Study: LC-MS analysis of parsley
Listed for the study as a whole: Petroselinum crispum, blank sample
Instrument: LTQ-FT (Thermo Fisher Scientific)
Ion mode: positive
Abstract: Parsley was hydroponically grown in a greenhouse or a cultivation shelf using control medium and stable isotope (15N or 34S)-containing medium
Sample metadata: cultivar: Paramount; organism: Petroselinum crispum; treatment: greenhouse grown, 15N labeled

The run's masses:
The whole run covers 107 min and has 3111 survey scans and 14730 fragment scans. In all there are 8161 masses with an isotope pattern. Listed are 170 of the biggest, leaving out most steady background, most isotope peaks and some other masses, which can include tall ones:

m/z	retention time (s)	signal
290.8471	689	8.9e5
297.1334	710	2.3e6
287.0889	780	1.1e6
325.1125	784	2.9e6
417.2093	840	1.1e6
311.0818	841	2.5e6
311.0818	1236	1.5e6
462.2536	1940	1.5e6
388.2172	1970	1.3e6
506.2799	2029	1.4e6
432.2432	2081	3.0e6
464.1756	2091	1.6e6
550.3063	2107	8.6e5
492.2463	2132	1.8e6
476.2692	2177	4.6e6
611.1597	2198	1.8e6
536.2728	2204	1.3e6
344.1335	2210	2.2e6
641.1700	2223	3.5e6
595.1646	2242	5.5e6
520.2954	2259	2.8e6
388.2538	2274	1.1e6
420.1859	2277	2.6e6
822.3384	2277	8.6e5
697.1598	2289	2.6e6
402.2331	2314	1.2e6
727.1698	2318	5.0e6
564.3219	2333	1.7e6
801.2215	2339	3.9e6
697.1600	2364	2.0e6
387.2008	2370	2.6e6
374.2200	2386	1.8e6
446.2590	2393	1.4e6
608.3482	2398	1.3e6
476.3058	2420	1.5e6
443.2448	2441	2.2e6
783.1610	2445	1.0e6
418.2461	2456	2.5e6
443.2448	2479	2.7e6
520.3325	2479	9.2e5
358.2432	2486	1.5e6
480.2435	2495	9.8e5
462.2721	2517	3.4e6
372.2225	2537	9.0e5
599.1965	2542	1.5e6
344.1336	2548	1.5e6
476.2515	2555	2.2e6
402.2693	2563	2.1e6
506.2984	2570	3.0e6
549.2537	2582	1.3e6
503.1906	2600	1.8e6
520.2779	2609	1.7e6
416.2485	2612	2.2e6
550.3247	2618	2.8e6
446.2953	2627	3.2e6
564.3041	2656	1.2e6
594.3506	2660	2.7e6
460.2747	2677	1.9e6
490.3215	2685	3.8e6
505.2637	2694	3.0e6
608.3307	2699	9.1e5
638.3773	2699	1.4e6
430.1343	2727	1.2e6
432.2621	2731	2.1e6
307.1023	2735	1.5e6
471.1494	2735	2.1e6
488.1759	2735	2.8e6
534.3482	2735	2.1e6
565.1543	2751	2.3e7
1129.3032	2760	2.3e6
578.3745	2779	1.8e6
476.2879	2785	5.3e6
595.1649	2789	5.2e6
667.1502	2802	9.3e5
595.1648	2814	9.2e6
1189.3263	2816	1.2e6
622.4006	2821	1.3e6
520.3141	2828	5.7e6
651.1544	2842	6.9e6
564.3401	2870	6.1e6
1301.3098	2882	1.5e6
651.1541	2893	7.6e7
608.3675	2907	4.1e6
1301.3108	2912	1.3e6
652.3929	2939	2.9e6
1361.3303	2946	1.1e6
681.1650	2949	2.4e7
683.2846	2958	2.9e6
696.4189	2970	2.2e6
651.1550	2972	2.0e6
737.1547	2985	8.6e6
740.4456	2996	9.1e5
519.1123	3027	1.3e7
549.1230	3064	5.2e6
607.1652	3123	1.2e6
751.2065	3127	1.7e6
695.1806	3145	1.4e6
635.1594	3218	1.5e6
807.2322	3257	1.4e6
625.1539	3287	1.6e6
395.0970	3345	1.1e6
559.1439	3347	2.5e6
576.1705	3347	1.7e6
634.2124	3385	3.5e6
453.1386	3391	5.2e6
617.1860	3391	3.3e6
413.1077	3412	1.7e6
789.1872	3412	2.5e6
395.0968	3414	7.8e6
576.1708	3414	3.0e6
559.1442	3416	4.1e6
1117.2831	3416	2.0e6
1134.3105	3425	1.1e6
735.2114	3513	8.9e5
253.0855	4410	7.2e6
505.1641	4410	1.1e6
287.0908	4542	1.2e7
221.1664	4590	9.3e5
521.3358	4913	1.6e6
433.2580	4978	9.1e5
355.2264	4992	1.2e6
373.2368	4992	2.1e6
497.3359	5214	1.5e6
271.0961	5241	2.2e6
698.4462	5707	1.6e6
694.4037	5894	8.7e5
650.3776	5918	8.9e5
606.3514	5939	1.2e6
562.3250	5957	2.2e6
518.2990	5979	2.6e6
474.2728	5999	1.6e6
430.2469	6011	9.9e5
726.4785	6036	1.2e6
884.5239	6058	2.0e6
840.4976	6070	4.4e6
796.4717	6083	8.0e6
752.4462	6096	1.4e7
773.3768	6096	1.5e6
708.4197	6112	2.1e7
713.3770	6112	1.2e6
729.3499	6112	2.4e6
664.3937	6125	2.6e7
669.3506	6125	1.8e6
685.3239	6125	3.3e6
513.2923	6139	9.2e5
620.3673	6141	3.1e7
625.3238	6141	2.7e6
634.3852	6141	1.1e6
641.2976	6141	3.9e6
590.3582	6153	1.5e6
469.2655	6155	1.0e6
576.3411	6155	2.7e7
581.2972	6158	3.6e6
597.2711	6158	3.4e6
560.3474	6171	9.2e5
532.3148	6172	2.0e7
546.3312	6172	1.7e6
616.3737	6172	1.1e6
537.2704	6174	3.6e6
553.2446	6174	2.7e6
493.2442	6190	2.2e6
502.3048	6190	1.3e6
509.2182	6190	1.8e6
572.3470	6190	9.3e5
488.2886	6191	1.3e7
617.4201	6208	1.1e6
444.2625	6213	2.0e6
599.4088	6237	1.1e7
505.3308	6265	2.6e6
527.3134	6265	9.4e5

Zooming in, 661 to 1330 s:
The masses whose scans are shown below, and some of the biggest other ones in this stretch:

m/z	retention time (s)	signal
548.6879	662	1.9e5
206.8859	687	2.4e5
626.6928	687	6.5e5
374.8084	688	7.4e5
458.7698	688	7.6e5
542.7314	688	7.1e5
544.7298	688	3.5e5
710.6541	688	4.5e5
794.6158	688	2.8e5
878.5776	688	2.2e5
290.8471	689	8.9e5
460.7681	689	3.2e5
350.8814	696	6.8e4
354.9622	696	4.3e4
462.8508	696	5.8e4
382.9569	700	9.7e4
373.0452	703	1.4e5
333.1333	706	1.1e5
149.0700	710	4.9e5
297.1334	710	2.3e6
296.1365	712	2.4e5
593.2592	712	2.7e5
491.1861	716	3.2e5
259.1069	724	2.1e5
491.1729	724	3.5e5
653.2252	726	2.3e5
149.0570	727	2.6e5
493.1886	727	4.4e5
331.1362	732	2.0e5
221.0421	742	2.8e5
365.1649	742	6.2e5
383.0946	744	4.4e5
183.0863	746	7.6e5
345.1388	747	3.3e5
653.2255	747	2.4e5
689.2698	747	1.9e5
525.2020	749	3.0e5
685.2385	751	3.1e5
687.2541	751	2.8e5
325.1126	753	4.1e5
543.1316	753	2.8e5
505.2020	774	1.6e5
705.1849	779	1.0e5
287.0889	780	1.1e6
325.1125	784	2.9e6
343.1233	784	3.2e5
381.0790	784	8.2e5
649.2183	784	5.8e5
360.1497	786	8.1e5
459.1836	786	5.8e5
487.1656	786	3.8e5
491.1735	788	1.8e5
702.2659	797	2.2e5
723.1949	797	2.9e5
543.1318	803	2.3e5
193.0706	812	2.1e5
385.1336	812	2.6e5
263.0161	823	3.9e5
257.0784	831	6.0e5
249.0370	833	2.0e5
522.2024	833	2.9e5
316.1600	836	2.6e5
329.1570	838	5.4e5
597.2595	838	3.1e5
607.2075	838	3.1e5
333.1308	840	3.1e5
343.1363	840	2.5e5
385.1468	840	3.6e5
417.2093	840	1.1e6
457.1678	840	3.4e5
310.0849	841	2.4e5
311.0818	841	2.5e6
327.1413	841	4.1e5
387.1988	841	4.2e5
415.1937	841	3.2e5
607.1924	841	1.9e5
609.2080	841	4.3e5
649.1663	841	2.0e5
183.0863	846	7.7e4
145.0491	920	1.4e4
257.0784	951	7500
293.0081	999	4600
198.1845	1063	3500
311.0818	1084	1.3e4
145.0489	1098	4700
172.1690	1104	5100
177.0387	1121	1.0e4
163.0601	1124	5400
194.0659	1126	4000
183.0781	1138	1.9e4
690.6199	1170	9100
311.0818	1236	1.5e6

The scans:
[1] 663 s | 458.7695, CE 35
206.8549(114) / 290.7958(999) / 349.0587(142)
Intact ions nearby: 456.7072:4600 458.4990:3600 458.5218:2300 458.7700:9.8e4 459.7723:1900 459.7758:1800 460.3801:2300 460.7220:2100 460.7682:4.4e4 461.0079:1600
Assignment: Reads as inorganic or metal-containing ion.

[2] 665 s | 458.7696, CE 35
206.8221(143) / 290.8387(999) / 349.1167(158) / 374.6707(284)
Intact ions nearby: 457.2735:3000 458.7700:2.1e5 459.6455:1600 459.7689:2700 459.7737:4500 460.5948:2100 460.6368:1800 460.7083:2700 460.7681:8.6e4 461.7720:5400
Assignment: Reads as inorganic or metal-containing ion.

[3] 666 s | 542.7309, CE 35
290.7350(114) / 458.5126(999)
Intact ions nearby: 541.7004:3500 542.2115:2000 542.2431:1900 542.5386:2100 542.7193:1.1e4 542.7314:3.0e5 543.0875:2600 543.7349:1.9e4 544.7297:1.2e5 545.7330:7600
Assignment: Reads as inorganic or metal-containing ion. A better scan would help confirm this.

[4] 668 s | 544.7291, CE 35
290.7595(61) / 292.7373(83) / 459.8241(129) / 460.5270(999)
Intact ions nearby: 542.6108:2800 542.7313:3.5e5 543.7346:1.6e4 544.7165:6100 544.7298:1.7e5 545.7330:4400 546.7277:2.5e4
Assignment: Reads as inorganic or metal-containing ion. A better scan would help confirm this.

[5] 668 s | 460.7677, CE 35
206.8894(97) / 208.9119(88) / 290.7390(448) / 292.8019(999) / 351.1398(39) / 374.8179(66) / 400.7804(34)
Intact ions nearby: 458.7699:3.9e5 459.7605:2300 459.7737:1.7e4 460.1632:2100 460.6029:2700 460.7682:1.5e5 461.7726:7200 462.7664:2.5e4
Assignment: Reads as inorganic or metal-containing ion.

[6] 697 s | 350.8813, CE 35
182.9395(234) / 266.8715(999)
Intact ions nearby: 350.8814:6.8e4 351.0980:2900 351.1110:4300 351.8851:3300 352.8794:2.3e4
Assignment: Reads as inorganic or metal-containing ion.

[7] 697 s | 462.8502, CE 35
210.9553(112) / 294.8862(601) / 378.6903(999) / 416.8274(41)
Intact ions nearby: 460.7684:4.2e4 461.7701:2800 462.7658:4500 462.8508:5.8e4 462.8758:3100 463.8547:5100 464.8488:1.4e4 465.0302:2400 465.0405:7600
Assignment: Reads as inorganic or metal-containing ion.

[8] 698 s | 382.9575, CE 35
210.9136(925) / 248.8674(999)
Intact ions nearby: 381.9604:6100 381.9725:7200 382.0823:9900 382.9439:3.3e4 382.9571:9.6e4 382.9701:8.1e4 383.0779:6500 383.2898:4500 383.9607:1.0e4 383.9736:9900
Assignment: Reads as inorganic or metal-containing ion. The spectrum may be mixed.

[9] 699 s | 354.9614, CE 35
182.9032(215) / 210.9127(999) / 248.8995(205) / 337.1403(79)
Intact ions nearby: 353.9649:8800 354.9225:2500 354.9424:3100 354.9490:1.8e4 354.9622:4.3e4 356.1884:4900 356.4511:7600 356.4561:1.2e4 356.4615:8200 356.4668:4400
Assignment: Reads as inorganic or metal-containing ion.

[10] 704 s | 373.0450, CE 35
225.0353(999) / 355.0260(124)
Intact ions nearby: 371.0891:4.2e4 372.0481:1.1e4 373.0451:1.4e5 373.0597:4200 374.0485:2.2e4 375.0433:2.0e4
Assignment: Tentative formulas, best first: C12H13N4O8S+ 0.70. If right, neutral C12H12N4O8S, [M+H]+.

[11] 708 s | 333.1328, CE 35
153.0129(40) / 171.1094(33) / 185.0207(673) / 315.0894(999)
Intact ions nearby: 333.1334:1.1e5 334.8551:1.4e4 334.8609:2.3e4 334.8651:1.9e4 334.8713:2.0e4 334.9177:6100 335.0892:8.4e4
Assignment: Best ion formula, uncertain: C18H21O6+. A better scan would help confirm this. Much of the strong signal is not assigned to this ion.

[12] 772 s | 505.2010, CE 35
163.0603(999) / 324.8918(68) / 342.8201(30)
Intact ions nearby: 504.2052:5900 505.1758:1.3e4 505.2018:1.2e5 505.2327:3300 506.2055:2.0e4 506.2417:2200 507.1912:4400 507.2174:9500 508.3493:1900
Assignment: Tentative formulas, best first: C33H29O5+ 0.37.

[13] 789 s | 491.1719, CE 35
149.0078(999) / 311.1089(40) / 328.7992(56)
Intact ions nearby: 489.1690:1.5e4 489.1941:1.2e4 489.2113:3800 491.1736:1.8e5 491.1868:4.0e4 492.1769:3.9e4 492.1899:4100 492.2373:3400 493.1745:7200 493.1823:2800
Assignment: Tentative formulas, best first: C19H32NaO13+ 0.37.

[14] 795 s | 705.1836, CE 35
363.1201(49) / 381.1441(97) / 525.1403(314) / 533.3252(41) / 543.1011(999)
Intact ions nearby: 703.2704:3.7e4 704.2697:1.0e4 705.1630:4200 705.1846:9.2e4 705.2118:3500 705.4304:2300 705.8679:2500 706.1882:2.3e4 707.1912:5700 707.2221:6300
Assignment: C30H35F2O17+ fits the precursor's mass; [M+H]+ of C30H34F2O17. Structure not assigned.
Annotated peaks:
  543.1011: C19H24FO17+
  381.1441: C27H19F2+
  363.1201: C23H17F2O2+

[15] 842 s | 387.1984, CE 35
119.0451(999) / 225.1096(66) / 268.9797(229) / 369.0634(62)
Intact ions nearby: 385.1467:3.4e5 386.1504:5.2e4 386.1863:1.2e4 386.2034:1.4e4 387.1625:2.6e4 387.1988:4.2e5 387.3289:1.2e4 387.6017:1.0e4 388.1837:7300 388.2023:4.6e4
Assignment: Not annotated.

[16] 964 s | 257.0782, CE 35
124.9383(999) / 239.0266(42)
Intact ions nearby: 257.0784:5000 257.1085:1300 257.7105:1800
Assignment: Ion formula C8H18O7P+; adduct and structure open. A better scan would help confirm this. Much of the strong signal is not assigned to this ion.

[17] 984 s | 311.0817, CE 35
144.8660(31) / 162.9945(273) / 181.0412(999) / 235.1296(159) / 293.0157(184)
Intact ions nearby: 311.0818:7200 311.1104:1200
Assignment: Tentative formulas, best first: C18H16O3P+ 0.11.

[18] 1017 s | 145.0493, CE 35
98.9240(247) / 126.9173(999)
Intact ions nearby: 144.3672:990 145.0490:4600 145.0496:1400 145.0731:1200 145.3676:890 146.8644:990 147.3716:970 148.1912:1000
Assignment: Best ion formula, uncertain: C6H9O4+. A better scan would help confirm this. Much of the strong signal is not assigned to this ion.

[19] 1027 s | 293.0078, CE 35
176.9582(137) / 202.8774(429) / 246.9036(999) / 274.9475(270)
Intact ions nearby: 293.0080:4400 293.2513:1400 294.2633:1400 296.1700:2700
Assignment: Reads as inorganic or metal-containing ion.

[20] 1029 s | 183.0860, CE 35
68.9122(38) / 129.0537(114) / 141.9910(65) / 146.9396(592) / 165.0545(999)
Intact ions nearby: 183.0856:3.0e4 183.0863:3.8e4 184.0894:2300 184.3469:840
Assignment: Best ion formula, uncertain: C6H15O6+. Much of the strong signal is not assigned to this ion.

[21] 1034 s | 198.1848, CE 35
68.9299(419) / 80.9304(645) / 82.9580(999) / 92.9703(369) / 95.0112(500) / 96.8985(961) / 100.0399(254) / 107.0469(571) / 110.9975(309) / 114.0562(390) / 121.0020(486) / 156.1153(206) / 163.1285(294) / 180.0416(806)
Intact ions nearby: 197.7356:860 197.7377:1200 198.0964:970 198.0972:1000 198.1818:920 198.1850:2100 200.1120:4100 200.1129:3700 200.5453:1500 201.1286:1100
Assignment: Best ion formula, uncertain: C12H24NO+. Much of the strong signal is not assigned to this ion. The spectrum may be mixed.

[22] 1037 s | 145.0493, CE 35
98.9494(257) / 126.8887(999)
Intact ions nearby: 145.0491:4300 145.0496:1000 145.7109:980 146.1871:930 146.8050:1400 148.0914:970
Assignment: Best ion formula, uncertain: C6H9O4+. Much of the strong signal is not assigned to this ion.

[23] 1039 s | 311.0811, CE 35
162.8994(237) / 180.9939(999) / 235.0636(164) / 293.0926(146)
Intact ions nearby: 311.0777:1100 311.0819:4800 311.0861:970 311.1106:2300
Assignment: Best ion formula, uncertain: C12H15N4O4S+.

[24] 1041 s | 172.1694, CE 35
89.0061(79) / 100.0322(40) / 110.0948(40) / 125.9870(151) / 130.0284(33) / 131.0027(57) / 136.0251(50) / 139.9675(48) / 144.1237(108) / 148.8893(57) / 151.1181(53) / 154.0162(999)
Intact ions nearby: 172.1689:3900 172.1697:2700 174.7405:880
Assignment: Best ion formula, uncertain: C10H22NO+. A better scan would help confirm this. Much of the strong signal is not assigned to this ion.

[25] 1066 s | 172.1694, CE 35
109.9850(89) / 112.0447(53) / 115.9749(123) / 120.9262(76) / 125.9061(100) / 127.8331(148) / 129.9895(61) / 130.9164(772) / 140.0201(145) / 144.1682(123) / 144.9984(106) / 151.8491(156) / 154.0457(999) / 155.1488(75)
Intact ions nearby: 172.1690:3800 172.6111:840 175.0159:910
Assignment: Best ion formula, uncertain: C10H22NO+. Much of the strong signal is not assigned to this ion.

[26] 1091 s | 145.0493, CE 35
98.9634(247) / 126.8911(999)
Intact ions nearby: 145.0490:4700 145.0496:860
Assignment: Best ion formula, uncertain: C6H9O4+. Much of the strong signal is not assigned to this ion.

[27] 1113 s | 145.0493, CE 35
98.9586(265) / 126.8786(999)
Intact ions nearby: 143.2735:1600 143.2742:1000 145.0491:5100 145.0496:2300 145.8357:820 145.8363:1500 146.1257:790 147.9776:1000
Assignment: Best ion formula, uncertain: C6H9O4+. This ion alone may not settle the call. Much of the strong signal is not assigned to this ion.

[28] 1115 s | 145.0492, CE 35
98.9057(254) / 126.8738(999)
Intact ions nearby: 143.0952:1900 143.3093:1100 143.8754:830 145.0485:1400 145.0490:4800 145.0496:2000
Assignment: Best ion formula, uncertain: C6H9O4+. This ion alone may not settle the call. Much of the strong signal is not assigned to this ion.

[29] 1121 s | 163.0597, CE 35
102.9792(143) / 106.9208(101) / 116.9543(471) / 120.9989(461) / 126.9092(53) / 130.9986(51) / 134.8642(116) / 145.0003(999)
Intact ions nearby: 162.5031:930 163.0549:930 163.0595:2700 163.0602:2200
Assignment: Ion formula C6H11O5+; adduct and structure open. A better scan would help confirm this. Much of the strong signal is not assigned to this ion. The spectrum may be mixed.

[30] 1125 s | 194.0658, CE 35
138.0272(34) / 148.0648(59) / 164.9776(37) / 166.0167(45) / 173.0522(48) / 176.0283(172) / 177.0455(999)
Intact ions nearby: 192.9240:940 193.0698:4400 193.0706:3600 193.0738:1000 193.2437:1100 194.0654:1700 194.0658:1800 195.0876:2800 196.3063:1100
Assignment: Best ion formula, uncertain: C6H12NO6+. A better scan would help confirm this. Much of the strong signal is not assigned to this ion.

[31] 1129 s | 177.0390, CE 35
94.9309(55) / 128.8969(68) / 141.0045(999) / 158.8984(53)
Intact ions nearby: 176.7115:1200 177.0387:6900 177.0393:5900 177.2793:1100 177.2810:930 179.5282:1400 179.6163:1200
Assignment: Best ion formula, uncertain: C6H9O6+. This ion alone may not settle the call. Much of the strong signal is not assigned to this ion. The spectrum may be mixed.

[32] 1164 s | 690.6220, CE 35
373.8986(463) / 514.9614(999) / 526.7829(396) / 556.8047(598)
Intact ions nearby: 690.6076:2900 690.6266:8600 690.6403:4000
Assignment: Reads as inorganic or metal-containing ion.

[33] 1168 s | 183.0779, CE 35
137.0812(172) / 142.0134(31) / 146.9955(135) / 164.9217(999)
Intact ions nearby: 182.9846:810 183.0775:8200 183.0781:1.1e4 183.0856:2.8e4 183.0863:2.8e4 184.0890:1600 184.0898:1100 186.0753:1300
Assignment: Best ion formula, uncertain: C6H16O4P+. Much of the strong signal is not assigned to this ion. The spectrum may be mixed.

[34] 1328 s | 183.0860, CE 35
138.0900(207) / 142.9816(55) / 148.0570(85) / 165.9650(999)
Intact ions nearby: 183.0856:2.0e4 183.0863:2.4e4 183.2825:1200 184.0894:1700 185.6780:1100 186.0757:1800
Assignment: Best ion formula, uncertain: C6H15O6+. Much of the strong signal is not assigned to this ion. The spectrum may be mixed.

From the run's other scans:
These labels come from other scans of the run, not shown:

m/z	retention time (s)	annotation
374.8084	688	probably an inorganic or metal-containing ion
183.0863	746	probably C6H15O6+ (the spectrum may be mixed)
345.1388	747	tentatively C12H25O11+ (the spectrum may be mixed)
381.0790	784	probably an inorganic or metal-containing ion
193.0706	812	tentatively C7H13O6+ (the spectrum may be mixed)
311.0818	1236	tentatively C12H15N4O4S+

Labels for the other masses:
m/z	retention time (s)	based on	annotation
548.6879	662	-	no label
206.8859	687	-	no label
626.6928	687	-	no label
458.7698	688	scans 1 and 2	probably an inorganic or metal-containing ion
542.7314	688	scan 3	probably an inorganic or metal-containing ion
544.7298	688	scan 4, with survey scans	probably an isotope peak of 542.7314
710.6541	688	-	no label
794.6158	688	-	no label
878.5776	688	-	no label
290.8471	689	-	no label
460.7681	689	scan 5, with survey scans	probably an isotope peak of 458.7698
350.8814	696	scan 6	probably an inorganic or metal-containing ion
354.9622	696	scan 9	probably an inorganic or metal-containing ion
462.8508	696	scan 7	probably an inorganic or metal-containing ion
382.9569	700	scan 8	probably an inorganic or metal-containing ion
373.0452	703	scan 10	no label
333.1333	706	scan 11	tentatively C18H21O6+ (the spectrum may be mixed)
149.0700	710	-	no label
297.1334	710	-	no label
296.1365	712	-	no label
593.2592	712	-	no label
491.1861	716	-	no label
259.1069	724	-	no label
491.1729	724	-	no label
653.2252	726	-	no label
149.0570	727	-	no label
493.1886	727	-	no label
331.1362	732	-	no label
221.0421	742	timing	probably [M+K]+ of the molecule that gives 183.0863 (C6H14O6)
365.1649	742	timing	probably [2M+H]+ of the molecule that gives 183.0863 (C6H14O6)
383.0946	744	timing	probably [M+K]+ of the molecule that gives 345.1388 (tentatively C12H24O11)
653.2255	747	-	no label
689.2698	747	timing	probably [2M+H]+ of the molecule that gives 345.1388 (tentatively C12H24O11)
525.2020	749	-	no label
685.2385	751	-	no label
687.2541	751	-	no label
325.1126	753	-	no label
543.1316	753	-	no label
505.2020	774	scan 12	no label
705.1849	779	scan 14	probably C30H34F2O17 [M+H]+
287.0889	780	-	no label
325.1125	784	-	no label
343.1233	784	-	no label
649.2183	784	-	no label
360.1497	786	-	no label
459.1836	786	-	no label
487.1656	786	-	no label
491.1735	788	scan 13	no label
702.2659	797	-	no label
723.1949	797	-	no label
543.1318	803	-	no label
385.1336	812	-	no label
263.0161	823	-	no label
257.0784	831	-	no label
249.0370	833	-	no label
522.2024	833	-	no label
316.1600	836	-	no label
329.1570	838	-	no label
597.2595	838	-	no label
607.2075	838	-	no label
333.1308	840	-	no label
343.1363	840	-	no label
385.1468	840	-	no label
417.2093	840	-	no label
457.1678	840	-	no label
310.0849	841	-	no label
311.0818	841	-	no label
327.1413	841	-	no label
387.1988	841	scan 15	no label
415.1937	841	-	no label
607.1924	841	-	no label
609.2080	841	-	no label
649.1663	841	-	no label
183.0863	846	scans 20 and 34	tentatively C6H15O6+ (the spectrum may be mixed)
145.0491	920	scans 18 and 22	tentatively C6H9O4+ (the spectrum may be mixed)
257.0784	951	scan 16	probably C8H18O7P+ (the spectrum may be mixed)
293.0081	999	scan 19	probably an inorganic or metal-containing ion
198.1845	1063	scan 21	tentatively C12H24NO+ (the spectrum may be mixed)
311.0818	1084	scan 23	tentatively C12H15N4O4S+
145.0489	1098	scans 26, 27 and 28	tentatively C6H9O4+ (the spectrum may be mixed)
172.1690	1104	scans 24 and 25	tentatively C10H22NO+ (the spectrum may be mixed)
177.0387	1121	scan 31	tentatively C6H9O6+ (the spectrum may be mixed)
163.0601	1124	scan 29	probably C6H11O5+ (the spectrum may be mixed)
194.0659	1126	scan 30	tentatively C6H12NO6+ (the spectrum may be mixed)
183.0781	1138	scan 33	tentatively C6H16O4P+ (the spectrum may be mixed)
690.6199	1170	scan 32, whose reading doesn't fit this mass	no label

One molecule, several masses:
- At 746 s, 3 masses probably come from one molecule, C6H14O6: 183.0863 [M+H]+, 221.0421 [M+K]+ and 365.1649 [2M+H]+.
- At 747 s, 3 masses probably come from one molecule, C12H24O11: 345.1388 [M+H]+, 383.0946 [M+K]+ and 689.2698 [2M+H]+.